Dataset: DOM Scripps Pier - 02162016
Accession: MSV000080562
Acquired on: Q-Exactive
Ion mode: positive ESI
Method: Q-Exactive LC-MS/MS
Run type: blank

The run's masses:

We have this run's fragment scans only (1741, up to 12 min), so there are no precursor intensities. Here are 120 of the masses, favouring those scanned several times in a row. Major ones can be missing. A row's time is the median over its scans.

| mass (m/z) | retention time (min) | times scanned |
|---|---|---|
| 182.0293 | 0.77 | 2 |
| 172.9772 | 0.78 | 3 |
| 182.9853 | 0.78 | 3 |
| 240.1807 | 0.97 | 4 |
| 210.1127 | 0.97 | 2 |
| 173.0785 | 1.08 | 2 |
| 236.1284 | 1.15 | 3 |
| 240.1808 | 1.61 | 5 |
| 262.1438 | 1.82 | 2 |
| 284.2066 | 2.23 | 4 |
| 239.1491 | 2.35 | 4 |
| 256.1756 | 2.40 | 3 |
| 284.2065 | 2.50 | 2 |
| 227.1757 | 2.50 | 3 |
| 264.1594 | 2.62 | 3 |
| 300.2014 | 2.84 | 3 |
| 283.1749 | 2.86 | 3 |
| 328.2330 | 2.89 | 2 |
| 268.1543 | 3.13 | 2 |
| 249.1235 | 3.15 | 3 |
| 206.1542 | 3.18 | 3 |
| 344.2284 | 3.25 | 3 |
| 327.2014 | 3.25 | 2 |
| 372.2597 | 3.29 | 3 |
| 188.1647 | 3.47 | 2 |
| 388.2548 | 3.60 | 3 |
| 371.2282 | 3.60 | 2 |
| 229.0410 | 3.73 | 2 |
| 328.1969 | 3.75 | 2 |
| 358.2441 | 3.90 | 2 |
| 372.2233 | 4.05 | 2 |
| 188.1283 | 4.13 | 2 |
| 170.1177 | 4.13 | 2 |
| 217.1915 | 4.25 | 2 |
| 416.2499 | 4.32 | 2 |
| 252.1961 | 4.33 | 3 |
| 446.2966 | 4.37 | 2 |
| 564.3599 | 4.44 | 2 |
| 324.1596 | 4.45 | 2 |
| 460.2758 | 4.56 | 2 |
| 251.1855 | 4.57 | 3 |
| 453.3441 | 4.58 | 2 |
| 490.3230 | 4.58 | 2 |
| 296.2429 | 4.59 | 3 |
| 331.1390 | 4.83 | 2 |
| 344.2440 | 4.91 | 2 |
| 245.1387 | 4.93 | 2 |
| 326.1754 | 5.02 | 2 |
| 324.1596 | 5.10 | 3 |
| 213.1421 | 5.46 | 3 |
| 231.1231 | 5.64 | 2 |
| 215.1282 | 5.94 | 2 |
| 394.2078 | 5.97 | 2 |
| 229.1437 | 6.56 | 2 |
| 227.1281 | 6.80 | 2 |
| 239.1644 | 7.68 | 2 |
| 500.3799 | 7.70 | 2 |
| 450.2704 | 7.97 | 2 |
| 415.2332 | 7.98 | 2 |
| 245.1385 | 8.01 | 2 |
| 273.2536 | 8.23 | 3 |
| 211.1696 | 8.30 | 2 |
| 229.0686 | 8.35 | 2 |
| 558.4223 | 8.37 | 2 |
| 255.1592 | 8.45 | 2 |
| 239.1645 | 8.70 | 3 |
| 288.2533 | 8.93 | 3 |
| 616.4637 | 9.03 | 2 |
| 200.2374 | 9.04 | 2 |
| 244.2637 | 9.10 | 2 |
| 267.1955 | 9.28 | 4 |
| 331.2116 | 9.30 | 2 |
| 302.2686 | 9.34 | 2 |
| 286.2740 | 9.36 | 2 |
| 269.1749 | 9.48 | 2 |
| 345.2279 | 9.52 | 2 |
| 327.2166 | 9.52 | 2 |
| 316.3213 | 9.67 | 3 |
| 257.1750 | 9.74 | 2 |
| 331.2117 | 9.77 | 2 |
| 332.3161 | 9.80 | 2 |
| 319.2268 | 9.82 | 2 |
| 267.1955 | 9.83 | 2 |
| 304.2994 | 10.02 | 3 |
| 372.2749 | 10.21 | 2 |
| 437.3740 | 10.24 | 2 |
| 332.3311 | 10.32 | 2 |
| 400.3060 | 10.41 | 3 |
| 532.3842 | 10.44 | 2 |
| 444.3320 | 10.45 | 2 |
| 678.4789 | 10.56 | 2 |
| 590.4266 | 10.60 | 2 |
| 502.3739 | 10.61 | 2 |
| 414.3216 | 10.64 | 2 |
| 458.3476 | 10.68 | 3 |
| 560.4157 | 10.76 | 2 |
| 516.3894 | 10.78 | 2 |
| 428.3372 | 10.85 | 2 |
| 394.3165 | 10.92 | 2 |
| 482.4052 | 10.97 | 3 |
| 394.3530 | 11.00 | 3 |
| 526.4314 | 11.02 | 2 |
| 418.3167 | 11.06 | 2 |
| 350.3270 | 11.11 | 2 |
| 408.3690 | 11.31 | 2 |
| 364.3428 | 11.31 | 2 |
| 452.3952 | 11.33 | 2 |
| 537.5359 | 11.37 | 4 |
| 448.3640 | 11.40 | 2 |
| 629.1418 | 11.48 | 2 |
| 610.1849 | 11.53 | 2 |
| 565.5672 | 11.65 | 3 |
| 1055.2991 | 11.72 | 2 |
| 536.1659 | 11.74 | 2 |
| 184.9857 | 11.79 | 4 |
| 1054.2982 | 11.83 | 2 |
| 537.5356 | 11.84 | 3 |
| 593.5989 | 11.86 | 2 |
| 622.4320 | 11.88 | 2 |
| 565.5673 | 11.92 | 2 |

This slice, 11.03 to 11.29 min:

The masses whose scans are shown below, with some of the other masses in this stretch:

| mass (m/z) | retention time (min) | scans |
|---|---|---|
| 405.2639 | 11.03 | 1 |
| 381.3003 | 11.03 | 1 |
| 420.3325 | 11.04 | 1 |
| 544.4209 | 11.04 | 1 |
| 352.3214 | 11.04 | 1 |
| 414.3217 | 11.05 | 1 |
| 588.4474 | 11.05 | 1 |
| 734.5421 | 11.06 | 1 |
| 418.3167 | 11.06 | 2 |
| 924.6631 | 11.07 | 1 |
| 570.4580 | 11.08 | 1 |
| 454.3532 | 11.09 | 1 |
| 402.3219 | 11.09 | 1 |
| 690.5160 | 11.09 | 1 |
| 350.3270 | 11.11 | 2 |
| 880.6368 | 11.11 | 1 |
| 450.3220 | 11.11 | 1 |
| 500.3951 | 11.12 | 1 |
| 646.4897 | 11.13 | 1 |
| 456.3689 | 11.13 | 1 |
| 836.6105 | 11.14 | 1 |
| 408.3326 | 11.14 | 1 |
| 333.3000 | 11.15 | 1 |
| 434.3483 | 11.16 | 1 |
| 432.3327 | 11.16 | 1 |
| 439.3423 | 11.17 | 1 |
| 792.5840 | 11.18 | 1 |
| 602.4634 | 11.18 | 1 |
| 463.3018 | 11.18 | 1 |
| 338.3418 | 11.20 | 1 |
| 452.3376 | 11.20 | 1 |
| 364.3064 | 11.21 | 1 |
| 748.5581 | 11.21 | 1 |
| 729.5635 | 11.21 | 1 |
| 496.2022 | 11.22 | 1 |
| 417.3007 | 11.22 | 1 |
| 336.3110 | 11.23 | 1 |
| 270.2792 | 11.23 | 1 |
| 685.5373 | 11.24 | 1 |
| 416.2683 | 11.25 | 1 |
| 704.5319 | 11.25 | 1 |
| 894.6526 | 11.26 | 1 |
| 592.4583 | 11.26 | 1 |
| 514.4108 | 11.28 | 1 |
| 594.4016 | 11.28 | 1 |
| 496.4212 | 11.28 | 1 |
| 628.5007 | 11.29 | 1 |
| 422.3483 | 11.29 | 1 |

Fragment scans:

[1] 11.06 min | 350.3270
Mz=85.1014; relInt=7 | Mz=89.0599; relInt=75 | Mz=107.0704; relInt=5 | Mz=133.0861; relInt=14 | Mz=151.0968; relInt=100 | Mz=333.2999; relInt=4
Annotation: Tentatively 2-[2-(2-tridecoxyethoxy)ethoxy]ethanol, CCCCCCCCCCCCCOCCOCCOCCO or a related isomer (C19H40O4, [M+NH4]+). Class: Organooxygen compounds.
Peak assignments: 85.1014 = C6H13+ | 107.0704 = C4H11O3+ | 151.0968 = C6H15O4+ | 333.2999 = C19H41O4+ (loss of NH3)

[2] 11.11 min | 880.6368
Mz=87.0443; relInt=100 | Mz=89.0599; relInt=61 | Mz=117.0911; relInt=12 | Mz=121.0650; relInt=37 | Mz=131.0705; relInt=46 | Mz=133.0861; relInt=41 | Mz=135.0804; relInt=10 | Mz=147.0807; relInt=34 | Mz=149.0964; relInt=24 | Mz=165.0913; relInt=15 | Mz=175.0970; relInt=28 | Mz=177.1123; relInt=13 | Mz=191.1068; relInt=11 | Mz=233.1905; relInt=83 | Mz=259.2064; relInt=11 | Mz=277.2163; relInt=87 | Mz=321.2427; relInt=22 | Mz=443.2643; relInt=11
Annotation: Small ions: 149.0964 C10H13O+, 133.0861 C6H13O3+, 131.0705 C6H11O3+, 121.0650 C8H9O+, 117.0911 C6H13O2+, 89.0599 C4H9O2+, 87.0443 C4H7O2+. Possible markers: 133.0861 (polyethylene glycol unit), 89.0599 (polyethylene glycol unit). No formula scored well. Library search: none.

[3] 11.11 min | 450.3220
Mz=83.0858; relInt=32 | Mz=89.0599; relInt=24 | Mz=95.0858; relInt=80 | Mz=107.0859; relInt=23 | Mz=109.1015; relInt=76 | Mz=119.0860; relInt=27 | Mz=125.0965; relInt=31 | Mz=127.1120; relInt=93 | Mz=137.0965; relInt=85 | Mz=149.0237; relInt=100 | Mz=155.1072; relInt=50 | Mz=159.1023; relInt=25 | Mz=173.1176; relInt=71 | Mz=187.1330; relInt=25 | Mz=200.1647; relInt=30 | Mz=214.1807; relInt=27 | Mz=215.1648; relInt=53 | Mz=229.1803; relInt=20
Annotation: Ion formula C26H44NO5+; adduct and structure open.
Peak assignments: 83.0858 = C6H11+ | 95.0858 = C7H11+ | 107.0859 = C8H11+ | 109.1015 = C8H13+ | 119.0860 = C9H11+ | 125.0965 = C8H13O+ | 127.1120 = C8H15O+ | 137.0965 = C9H13O+ | 149.0237 = C8H5O3+ | 155.1072 = C9H15O2+ | 159.1023 = C8H15O3+ | 173.1176 = C9H17O3+ | 187.1330 = C10H19O3+ | 200.1647 = C11H22NO2+ | 214.1807 = C12H24NO2+ | 215.1648 = C12H23O3+ | 229.1803 = C13H25O3+

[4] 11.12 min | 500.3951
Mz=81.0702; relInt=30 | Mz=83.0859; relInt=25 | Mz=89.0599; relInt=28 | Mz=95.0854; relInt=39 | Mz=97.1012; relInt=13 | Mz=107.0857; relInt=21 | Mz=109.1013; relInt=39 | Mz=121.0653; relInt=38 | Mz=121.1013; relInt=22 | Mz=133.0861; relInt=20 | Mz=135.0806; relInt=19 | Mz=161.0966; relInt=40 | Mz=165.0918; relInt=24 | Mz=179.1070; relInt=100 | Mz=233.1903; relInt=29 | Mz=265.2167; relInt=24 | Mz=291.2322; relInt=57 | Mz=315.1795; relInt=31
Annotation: Ion formula C28H54NO6+; adduct and structure open.
Peak assignments: 81.0702 = C6H9+ | 83.0859 = C6H11+ | 95.0854 = C7H11+ | 97.1012 = C7H13+ | 107.0857 = C8H11+ | 109.1013 = C8H13+ | 121.0653 = C8H9O+ | 121.1013 = C9H13+ | 135.0806 = C9H11O+ | 161.0966 = C11H13O+ | 165.0918 = C10H13O2+ | 179.1070 = C11H15O2+ | 233.1903 = C16H25O+ | 265.2167 = C17H29O2+ | 315.1795 = C16H27O6+

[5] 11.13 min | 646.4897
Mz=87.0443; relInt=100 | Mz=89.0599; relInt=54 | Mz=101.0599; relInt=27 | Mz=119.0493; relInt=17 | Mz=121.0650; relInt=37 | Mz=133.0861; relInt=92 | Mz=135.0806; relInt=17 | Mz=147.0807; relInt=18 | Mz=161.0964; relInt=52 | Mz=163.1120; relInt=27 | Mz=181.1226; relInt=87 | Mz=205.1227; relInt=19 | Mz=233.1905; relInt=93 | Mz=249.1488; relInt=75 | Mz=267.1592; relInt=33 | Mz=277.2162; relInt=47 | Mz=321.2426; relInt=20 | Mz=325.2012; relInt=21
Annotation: Likely formula C35H64O9 ([M+NH4]+, ion C35H68NO9+).
Peak assignments: 87.0443 = C4H7O2+ | 101.0599 = C5H9O2+ | 119.0493 = C8H7O+ | 121.0650 = C8H9O+ | 135.0806 = C9H11O+ | 147.0807 = C10H11O+ | 161.0964 = C11H13O+ | 163.1120 = C11H15O+ | 181.1226 = C11H17O2+ | 205.1227 = C13H17O2+ | 233.1905 = C16H25O+ | 249.1488 = C15H21O3+ | 267.1592 = C15H23O4+ | 277.2162 = C18H29O2+ | 321.2426 = C20H33O3+ | 325.2012 = C18H29O5+

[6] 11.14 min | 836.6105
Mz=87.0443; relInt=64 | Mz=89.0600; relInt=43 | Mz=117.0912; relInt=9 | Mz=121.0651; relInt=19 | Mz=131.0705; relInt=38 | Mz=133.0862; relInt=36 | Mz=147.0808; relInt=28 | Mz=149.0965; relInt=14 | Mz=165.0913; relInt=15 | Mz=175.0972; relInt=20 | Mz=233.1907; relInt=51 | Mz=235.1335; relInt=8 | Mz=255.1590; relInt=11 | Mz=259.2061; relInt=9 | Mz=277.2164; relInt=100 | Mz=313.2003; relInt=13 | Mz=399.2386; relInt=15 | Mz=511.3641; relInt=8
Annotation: Likely formula C44H82O13 ([M+NH4]+, ion C44H86NO13+).
Peak assignments: 87.0443 = C4H7O2+ | 117.0912 = C6H13O2+ | 121.0651 = C8H9O+ | 131.0705 = C6H11O3+ | 147.0808 = C10H11O+ | 149.0965 = C10H13O+ | 165.0913 = C10H13O2+ | 175.0972 = C8H15O4+ | 233.1907 = C16H25O+ | 235.1335 = C14H19O3+ | 255.1590 = C14H23O4+ | 259.2061 = C18H27O+ | 277.2164 = C18H29O2+ | 313.2003 = C17H29O5+ | 399.2386 = C21H35O7+
Candidates for C44H82O13 [M+NH4]+, with the chance of each: CCCCCCCCc1ccc(OCCOCCOCCOCCOCCOCCOCCOCCOCCOCCOCCOCCOCCCCCC)cc1 0.10 | CCCCCCCCCc1ccc(OCCOCCOCCOCCOCCOCCOCCOCCOCCOCCOCCOCCOCC(C)CC)cc1 0.07 | CCCCCCOCCOCCOCCOCCOCCOCCOCCOCCOCCOCCOCCOCCOc1ccc(C(C)(C)CC(C)(C)C)cc1 (in silico) 0.04 | CCCCCCCCCc1ccc(OCCOCCOCCOCCOCCOCCOCCOCCOCCOCCOCCOCCOCCCCC)cc1 0.04 | something else 0.75

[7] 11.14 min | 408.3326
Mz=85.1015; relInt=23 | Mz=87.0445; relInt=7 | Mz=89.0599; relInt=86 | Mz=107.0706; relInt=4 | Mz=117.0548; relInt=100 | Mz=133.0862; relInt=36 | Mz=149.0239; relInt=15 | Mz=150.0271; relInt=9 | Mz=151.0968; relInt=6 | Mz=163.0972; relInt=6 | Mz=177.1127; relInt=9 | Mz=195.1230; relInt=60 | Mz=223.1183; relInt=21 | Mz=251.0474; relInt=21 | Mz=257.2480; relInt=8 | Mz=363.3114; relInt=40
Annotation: Tentatively methyl 2-[2-[2-(2-dodecoxyethoxy)ethoxy]ethoxy]acetate, CCCCCCCCCCCCOCCOCCOCCOCC(=O)OC or a related isomer (C21H42O6, [M+NH4]+).
Peak assignments: 85.1015 = C6H13+ | 87.0445 = C4H7O2+ | 107.0706 = C4H11O3+ | 117.0548 = C5H9O3+ | 151.0968 = C6H15O4+ | 163.0972 = C7H15O4+ | 195.1230 = C8H19O5+ | 223.1183 = C9H19O6+ | 257.2480 = C16H33O2+ | 363.3114 = C20H43O5+ (loss of CH3NO)

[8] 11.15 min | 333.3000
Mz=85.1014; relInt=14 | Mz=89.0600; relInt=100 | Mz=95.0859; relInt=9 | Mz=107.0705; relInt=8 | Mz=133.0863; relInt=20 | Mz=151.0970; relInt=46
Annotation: Comes out with scan 1, and the two masses fit one molecule, C19H40O4, as [M+NH4]+ there and [M+H]+ here. So this ion is probably C19H41O4+.
Peak assignments: 85.1014 = C6H13+ | 95.0859 = C7H11+ | 107.0705 = C4H11O3+ | 151.0970 = C6H15O4+

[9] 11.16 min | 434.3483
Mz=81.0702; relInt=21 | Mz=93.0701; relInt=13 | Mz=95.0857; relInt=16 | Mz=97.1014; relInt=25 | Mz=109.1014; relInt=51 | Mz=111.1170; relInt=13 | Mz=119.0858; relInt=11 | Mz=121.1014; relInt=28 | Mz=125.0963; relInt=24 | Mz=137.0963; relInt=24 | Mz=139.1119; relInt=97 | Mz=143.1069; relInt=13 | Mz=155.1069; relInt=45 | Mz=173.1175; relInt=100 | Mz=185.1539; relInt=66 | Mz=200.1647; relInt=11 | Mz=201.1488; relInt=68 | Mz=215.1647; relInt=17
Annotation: Likely formula C23H44O6 ([M+NH4]+, ion C23H48NO6+).
Peak assignments: 81.0702 = C6H9+ | 93.0701 = C7H9+ | 95.0857 = C7H11+ | 97.1014 = C7H13+ | 109.1014 = C8H13+ | 111.1170 = C8H15+ | 119.0858 = C9H11+ | 121.1014 = C9H13+ | 125.0963 = C8H13O+ | 137.0963 = C9H13O+ | 139.1119 = C9H15O+ | 143.1069 = C8H15O2+ | 155.1069 = C9H15O2+ | 173.1175 = C9H17O3+ | 185.1539 = C11H21O2+ | 200.1647 = C11H22NO2+ | 201.1488 = C11H21O3+ | 215.1647 = C12H23O3+

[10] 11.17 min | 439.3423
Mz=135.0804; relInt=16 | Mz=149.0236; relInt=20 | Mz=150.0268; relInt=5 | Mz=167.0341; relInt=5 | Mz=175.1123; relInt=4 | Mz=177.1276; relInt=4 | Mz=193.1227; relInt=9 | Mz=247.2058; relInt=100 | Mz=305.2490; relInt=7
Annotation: Tentative composition C26H47O5+.
Peak assignments: 135.0804 = C9H11O+ | 149.0236 = C8H5O3+ | 167.0341 = C8H7O4+ | 175.1123 = C12H15O+ | 177.1276 = C12H17O+ | 193.1227 = C12H17O2+ | 247.2058 = C17H27O+ | 305.2490 = C20H33O2+

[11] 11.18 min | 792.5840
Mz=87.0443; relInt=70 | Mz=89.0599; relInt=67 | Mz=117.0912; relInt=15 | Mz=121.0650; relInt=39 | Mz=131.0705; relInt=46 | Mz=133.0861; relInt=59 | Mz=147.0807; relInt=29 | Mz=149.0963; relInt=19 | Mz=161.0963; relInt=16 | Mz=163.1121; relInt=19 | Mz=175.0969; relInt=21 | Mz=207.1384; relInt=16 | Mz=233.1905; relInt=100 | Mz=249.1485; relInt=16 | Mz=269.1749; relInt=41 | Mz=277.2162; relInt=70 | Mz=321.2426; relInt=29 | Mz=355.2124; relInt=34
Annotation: Likely formula C42H78O12 ([M+NH4]+, ion C42H82NO12+).
Peak assignments: 87.0443 = C4H7O2+ | 117.0912 = C6H13O2+ | 121.0650 = C8H9O+ | 131.0705 = C6H11O3+ | 147.0807 = C10H11O+ | 149.0963 = C10H13O+ | 161.0963 = C11H13O+ | 163.1121 = C11H15O+ | 175.0969 = C8H15O4+ | 207.1384 = C13H19O2+ | 233.1905 = C16H25O+ | 249.1485 = C15H21O3+ | 269.1749 = C15H25O4+ | 277.2162 = C18H29O2+ | 321.2426 = C20H33O3+ | 355.2124 = C19H31O6+

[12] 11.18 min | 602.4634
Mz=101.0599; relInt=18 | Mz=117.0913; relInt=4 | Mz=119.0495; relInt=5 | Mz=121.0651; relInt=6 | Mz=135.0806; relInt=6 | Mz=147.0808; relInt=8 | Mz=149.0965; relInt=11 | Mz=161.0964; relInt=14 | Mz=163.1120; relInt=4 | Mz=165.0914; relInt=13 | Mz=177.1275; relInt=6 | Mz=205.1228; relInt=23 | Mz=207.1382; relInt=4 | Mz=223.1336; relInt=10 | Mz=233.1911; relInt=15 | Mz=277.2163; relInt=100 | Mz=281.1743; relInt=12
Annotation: Tentative composition C33H64NO8+.
Peak assignments: 101.0599 = C5H9O2+ | 117.0913 = C6H13O2+ | 119.0495 = C8H7O+ | 121.0651 = C8H9O+ | 135.0806 = C9H11O+ | 147.0808 = C10H11O+ | 149.0965 = C10H13O+ | 161.0964 = C11H13O+ | 163.1120 = C11H15O+ | 165.0914 = C10H13O2+ | 177.1275 = C12H17O+ | 205.1228 = C13H17O2+ | 207.1382 = C13H19O2+ | 223.1336 = C13H19O3+ | 233.1911 = C16H25O+ | 277.2163 = C18H29O2+ | 281.1743 = C16H25O4+

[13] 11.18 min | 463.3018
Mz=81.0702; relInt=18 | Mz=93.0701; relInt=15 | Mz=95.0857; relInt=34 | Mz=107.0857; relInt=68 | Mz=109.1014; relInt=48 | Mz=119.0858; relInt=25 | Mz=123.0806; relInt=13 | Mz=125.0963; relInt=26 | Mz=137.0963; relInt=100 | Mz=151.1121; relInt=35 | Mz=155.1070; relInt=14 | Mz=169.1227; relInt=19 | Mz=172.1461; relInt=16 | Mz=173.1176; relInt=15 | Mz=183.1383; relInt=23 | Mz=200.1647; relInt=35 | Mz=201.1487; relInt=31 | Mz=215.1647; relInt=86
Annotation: Tentative formulas, best first: C22H43N2O8+ 0.57. Assuming C22H43N2O8+: fragments: 215.1647 C12H23O3+, 201.1487 C11H21O3+, 200.1647 C11H22NO2+, 183.1383 C11H19O2+, 173.1176 C9H17O3+, 169.1227 C10H17O2+, 155.1070 C9H15O2+, 151.1121 C10H15O+, 137.0963 C9H13O+, 125.0963 C8H13O+, 123.0806 C8H11O+, 119.0858 C9H11+, 109.1014 C8H13+, 107.0857 C8H11+, 95.0857 C7H11+, 93.0701 C7H9+, 81.0702 C6H9+. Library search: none.

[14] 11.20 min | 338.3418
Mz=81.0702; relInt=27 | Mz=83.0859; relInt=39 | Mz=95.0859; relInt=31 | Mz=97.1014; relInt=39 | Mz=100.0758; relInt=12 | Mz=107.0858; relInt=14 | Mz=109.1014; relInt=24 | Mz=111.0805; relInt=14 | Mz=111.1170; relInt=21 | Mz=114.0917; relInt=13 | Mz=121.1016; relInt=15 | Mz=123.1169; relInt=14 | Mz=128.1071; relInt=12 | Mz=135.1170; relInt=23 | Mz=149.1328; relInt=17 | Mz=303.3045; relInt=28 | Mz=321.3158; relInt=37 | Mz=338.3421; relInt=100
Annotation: Likely formula C22H43NO ([M+H]+, ion C22H44NO+).
Peak assignments: 81.0702 = C6H9+ | 83.0859 = C6H11+ | 95.0859 = C7H11+ | 97.1014 = C7H13+ | 100.0758 = C5H10NO+ | 107.0858 = C8H11+ | 109.1014 = C8H13+ | 111.0805 = C7H11O+ | 111.1170 = C8H15+ | 114.0917 = C6H12NO+ | 121.1016 = C9H13+ | 123.1169 = C9H15+ | 128.1071 = C7H14NO+ | 135.1170 = C10H15+ | 149.1328 = C11H17+ | 303.3045 = C22H39+ (loss of H2O + NH3) | 321.3158 = C22H41O+ (loss of NH3) | 338.3421 = precursor

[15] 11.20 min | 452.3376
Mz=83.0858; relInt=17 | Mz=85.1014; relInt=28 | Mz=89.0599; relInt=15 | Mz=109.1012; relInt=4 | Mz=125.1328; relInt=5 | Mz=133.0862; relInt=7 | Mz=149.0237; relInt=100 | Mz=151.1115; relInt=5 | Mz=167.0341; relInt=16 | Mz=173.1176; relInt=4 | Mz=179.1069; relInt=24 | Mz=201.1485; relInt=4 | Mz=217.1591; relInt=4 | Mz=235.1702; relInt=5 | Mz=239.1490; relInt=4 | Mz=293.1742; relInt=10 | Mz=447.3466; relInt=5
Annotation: Likely formula C26H42O5 ([M+NH4]+, ion C26H46NO5+).
Peak assignments: 83.0858 = C6H11+ | 85.1014 = C6H13+ | 109.1012 = C8H13+ | 125.1328 = C9H17+ | 149.0237 = C8H5O3+ | 151.1115 = C10H15O+ | 167.0341 = C8H7O4+ | 173.1176 = C9H17O3+ | 179.1069 = C11H15O2+ | 201.1485 = C11H21O3+ | 217.1591 = C15H21O+ | 235.1702 = C15H23O2+ | 293.1742 = C17H25O4+

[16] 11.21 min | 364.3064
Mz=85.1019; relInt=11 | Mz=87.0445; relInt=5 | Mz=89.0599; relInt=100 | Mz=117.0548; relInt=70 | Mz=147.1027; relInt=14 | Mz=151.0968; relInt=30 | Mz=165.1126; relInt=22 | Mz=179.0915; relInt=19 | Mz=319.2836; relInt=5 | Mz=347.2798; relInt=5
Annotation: Likely formula C19H38O5 ([M+NH4]+, ion C19H42NO5+). Class: Carboxylic acids and derivatives.
Peak assignments: 85.1019 = C6H13+ | 87.0445 = C4H7O2+ | 117.0548 = C5H9O3+ | 147.1027 = C7H15O3+ | 151.0968 = C6H15O4+ | 165.1126 = C7H17O4+ | 179.0915 = C7H15O5+ | 319.2836 = C18H39O4+ (loss of CH3NO) | 347.2798 = C19H39O5+ (loss of NH3)
Candidates for C19H38O5 [M+NH4]+, with the chance of each: 2-[2-(2-dodecoxyethoxy)ethoxy]ethyl formate, CCCCCCCCCCCCOCCOCCOCCOC=O 0.48 | something else 0.52

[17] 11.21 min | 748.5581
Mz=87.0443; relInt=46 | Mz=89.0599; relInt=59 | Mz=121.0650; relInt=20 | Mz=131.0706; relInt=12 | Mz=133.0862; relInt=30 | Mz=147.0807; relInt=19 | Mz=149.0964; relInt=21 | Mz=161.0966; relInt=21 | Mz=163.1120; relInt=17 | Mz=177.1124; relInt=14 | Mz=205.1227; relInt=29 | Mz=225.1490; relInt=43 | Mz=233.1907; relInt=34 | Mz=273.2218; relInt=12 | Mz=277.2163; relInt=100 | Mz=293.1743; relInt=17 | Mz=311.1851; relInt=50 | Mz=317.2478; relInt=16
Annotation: Likely formula C40H74O11 ([M+NH4]+, ion C40H78NO11+).
Peak assignments: 87.0443 = C4H7O2+ | 121.0650 = C8H9O+ | 131.0706 = C6H11O3+ | 147.0807 = C10H11O+ | 149.0964 = C10H13O+ | 161.0966 = C11H13O+ | 163.1120 = C11H15O+ | 205.1227 = C13H17O2+ | 225.1490 = C13H21O3+ | 233.1907 = C16H25O+ | 273.2218 = C19H29O+ | 277.2163 = C18H29O2+ | 293.1743 = C17H25O4+ | 311.1851 = C17H27O5+ | 317.2478 = C21H33O2+

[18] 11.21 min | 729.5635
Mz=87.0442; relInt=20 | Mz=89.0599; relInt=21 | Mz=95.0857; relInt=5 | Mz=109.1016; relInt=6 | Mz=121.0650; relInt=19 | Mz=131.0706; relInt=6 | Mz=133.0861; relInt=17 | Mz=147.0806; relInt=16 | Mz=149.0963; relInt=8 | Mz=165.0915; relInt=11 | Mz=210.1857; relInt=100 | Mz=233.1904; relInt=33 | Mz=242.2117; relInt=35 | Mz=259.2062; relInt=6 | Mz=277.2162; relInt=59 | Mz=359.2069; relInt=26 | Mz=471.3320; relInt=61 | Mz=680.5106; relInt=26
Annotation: Tentative formulas, best first: C40H77N2O9+ 0.62. Assuming C40H77N2O9+: assigned ions: 680.5106 C39H70NO8+, 471.3320 C26H47O7+, 359.2069 C18H31O7+, 277.2162 C18H29O2+, 259.2062 C18H27O+, 242.2117 C14H28NO2+, 233.1904 C16H25O+, 210.1857 C13H24NO+, 165.0915 C10H13O2+, 149.0963 C10H13O+, 147.0806 C10H11O+, 131.0706 C6H11O3+, 121.0650 C8H9O+, 109.1016 C8H13+, 95.0857 C7H11+, 87.0442 C4H7O2+. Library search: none.

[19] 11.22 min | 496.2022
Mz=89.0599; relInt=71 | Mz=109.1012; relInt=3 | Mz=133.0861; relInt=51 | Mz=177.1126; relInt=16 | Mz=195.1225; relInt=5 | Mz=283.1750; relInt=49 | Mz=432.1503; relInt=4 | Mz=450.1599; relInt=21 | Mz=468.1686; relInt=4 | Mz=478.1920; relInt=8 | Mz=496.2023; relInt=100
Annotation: Precursor ion composition C20H34NO13+; no structure assigned.
Peak assignments: 89.0599 = C4H9O2+ | 109.1012 = C8H13+ | 133.0861 = C6H13O3+ | 177.1126 = C8H17O4+ | 195.1225 = C8H19O5+ | 283.1750 = C12H27O7+ | 432.1503 = C18H26NO11+ | 450.1599 = C18H28NO12+ (loss of C2H6O) | 478.1920 = C20H32NO12+ (loss of H2O) | 496.2023 = precursor

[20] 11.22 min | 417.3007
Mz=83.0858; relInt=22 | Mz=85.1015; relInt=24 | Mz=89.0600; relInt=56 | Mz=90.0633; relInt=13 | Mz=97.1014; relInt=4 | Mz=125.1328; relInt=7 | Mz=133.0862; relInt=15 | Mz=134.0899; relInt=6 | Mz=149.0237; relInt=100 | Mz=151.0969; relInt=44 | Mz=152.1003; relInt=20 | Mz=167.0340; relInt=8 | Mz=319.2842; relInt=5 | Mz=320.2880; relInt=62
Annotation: Small ions: 151.0969 C6H15O4+, 133.0862 C6H13O3+, 125.1328 C9H17+, 89.0600 C4H9O2+, 85.1015 C6H13+, 83.0858 C6H11+. Possible markers: 133.0862 (polyethylene glycol unit), 89.0600 (polyethylene glycol unit). No formula scored well. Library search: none.

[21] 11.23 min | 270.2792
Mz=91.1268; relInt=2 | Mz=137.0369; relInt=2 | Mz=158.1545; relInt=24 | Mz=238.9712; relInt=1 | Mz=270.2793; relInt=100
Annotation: Likely formula C17H35NO ([M+H]+, ion C17H36NO+).
Peak assignments: 158.1545 = C9H20NO+ | 270.2793 = precursor

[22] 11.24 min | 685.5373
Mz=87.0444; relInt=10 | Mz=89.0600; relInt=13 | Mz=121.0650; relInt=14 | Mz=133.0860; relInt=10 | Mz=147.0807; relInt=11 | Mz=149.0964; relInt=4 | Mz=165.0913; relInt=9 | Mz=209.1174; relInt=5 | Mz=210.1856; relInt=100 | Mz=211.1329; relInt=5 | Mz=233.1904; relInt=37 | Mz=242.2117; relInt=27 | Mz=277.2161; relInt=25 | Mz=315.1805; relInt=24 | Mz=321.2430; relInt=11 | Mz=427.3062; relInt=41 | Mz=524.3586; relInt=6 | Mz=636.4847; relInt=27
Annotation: Tentative composition C38H73N2O8+.
Peak assignments: 87.0444 = C4H7O2+ | 121.0650 = C8H9O+ | 147.0807 = C10H11O+ | 149.0964 = C10H13O+ | 165.0913 = C10H13O2+ | 209.1174 = C12H17O3+ | 210.1856 = C13H24NO+ | 211.1329 = C12H19O3+ | 233.1904 = C16H25O+ | 242.2117 = C14H28NO2+ | 277.2161 = C18H29O2+ | 315.1805 = C16H27O6+ | 321.2430 = C20H33O3+ | 427.3062 = C24H43O6+ | 636.4847 = C37H66NO7+

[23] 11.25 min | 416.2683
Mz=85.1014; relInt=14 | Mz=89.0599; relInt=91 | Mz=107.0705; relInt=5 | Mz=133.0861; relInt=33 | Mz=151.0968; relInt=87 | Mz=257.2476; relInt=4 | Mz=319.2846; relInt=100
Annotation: [M+NH4]+ of C18H38O7S; probably 2-[2-(2-dodecoxyethoxy)ethoxy]ethyl hydrogen sulfate, CCCCCCCCCCCCOCCOCCOCCOS(=O)(=O)O or a near isomer. Class: Organic sulfuric acids and derivatives.
Peak assignments: 85.1014 = C6H13+ | 89.0599 = C4H9O2+ | 107.0705 = C4H11O3+ | 133.0861 = C6H13O3+ | 151.0968 = C6H15O4+ | 257.2476 = C16H33O2+ | 319.2846 = C18H39O4+ (loss of H3NO3S)

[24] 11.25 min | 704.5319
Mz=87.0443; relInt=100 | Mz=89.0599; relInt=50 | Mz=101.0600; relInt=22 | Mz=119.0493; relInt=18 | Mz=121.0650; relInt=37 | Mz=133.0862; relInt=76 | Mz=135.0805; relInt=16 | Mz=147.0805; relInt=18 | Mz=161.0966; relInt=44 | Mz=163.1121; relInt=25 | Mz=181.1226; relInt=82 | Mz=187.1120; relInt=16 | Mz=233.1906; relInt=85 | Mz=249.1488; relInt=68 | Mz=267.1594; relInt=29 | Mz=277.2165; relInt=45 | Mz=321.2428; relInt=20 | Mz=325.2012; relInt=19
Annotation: Tentative formulas, best first: C38H74NO10+ 0.82. Assuming C38H74NO10+: fragments: 325.2012 C18H29O5+, 321.2428 C20H33O3+, 277.2165 C18H29O2+, 267.1594 C15H23O4+, 249.1488 C15H21O3+, 233.1906 C16H25O+, 187.1120 C13H15O+, 181.1226 C11H17O2+, 163.1121 C11H15O+, 161.0966 C11H13O+, 147.0805 C10H11O+, 135.0805 C9H11O+, 121.0650 C8H9O+, 119.0493 C8H7O+, 101.0600 C5H9O2+, 87.0443 C4H7O2+. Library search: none.

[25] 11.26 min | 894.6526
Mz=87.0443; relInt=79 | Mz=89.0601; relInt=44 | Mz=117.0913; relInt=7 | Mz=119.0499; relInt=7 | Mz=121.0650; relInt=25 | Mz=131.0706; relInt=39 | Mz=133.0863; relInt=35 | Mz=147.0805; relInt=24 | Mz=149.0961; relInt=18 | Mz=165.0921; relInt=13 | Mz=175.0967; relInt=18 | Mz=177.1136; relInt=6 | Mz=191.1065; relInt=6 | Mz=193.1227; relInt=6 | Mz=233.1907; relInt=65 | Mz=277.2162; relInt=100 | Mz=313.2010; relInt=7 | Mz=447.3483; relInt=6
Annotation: Small ions: 149.0961 C10H13O+, 133.0863 C6H13O3+, 131.0706 C6H11O3+, 121.0650 C8H9O+, 117.0913 C6H13O2+, 89.0601 C4H9O2+, 87.0443 C4H7O2+. Possible markers: 133.0863 (polyethylene glycol unit), 89.0601 (polyethylene glycol unit). No formula scored well. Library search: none.

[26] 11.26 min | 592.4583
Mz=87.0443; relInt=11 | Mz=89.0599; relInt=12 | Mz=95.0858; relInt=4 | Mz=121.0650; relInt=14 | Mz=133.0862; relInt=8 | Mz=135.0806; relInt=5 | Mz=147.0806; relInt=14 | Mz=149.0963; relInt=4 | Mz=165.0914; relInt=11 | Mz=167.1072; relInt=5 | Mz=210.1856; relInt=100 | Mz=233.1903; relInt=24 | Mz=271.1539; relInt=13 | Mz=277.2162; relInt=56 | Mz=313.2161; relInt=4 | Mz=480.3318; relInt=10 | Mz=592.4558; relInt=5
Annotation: Tentative composition C35H62NO6+.
Peak assignments: 87.0443 = C4H7O2+ | 95.0858 = C7H11+ | 121.0650 = C8H9O+ | 135.0806 = C9H11O+ | 147.0806 = C10H11O+ | 149.0963 = C10H13O+ | 165.0914 = C10H13O2+ | 167.1072 = C10H15O2+ | 210.1856 = C13H24NO+ | 233.1903 = C16H25O+ | 271.1539 = C14H23O5+ | 277.2162 = C18H29O2+ | 313.2161 = C21H29O2+ | 480.3318 = C27H46NO6+ | 592.4558 = precursor

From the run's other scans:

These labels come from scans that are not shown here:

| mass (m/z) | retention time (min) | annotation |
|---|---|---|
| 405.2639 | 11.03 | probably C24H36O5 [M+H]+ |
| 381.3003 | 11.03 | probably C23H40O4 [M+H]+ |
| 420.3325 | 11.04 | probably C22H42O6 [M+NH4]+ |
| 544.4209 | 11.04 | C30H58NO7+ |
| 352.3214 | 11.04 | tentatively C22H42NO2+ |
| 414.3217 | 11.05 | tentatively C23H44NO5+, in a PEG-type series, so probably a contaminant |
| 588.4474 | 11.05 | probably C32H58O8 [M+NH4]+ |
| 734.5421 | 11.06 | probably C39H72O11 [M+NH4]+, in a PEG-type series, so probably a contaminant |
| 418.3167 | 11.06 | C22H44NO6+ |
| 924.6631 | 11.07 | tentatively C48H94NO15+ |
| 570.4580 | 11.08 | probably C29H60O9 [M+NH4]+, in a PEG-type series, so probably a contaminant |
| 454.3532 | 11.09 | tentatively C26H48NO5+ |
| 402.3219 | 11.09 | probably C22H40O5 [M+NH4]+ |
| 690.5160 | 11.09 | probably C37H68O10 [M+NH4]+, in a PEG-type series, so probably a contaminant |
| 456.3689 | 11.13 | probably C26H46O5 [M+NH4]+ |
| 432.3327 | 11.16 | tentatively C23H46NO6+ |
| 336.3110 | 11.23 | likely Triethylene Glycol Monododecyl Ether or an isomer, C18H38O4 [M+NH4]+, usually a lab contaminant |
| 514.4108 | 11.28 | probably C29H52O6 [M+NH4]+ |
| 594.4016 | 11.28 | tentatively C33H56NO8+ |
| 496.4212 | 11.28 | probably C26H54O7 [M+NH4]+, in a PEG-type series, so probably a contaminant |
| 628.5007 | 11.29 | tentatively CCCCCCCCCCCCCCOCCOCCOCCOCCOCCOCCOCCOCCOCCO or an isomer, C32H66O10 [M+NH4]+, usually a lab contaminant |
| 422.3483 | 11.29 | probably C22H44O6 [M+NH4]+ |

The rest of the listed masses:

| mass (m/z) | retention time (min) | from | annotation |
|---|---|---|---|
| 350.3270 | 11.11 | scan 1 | tentatively 2-[2-(2-tridecoxyethoxy)ethoxy]ethanol or an isomer, C19H40O4 [M+NH4]+, usually a lab contaminant |
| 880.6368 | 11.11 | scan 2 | not assigned |
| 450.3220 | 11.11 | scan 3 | C26H44NO5+ |
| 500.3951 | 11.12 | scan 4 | C28H54NO6+ |
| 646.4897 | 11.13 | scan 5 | probably C35H64O9 [M+NH4]+, in a PEG-type series, so probably a contaminant |
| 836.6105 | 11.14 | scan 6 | probably C44H82O13 [M+NH4]+ |
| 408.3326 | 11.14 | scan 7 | tentatively methyl 2-[2-[2-(2-dodecoxyethoxy)ethoxy]ethoxy]acetate or an isomer, C21H42O6 [M+NH4]+, usually a lab contaminant |
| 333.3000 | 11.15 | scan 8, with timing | probably [M+H]+ of the molecule that gives 350.3270 (tentatively 2-[2-(2-tridecoxyethoxy)ethoxy]ethanol or an isomer), usually a lab contaminant |
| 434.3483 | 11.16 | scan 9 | probably C23H44O6 [M+NH4]+ |
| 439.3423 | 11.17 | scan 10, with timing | probably [M+H]+ of the molecule that gives 456.3689 (C26H46O5) |
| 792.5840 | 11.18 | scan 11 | probably C42H78O12 [M+NH4]+ |
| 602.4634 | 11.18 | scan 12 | tentatively C33H64NO8+, in a PEG-type series, so probably a contaminant |
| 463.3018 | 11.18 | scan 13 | not assigned |
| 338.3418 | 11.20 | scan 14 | probably C22H43NO [M+H]+ |
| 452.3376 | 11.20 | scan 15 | probably C26H42O5 [M+NH4]+ |
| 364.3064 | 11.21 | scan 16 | probably C19H38O5 [M+NH4]+ |
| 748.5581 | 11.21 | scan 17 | probably C40H74O11 [M+NH4]+ |
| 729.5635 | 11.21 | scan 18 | not assigned |
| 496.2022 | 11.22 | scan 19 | C20H34NO13+ |
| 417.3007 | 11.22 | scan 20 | not assigned |
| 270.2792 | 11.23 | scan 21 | probably C17H35NO [M+H]+ |
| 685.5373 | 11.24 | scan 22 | tentatively C38H73N2O8+ |
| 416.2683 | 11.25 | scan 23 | likely 2-[2-(2-dodecoxyethoxy)ethoxy]ethyl hydrogen sulfate or an isomer, C18H38O7S [M+NH4]+, usually a lab contaminant |
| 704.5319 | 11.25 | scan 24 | not assigned |
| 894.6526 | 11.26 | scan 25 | not assigned |
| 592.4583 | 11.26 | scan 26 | tentatively C35H62NO6+ |

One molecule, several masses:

- At 11.11 min, 2 masses probably come from one molecule, tentatively 2-[2-(2-tridecoxyethoxy)ethoxy]ethanol or an isomer (C19H40O4), usually a lab contaminant: 350.3270 [M+NH4]+ and 333.3000 [M+H]+.
- At 11.13 min, 2 masses probably come from one molecule, C26H46O5: 456.3689 [M+NH4]+ and 439.3423 [M+H]+.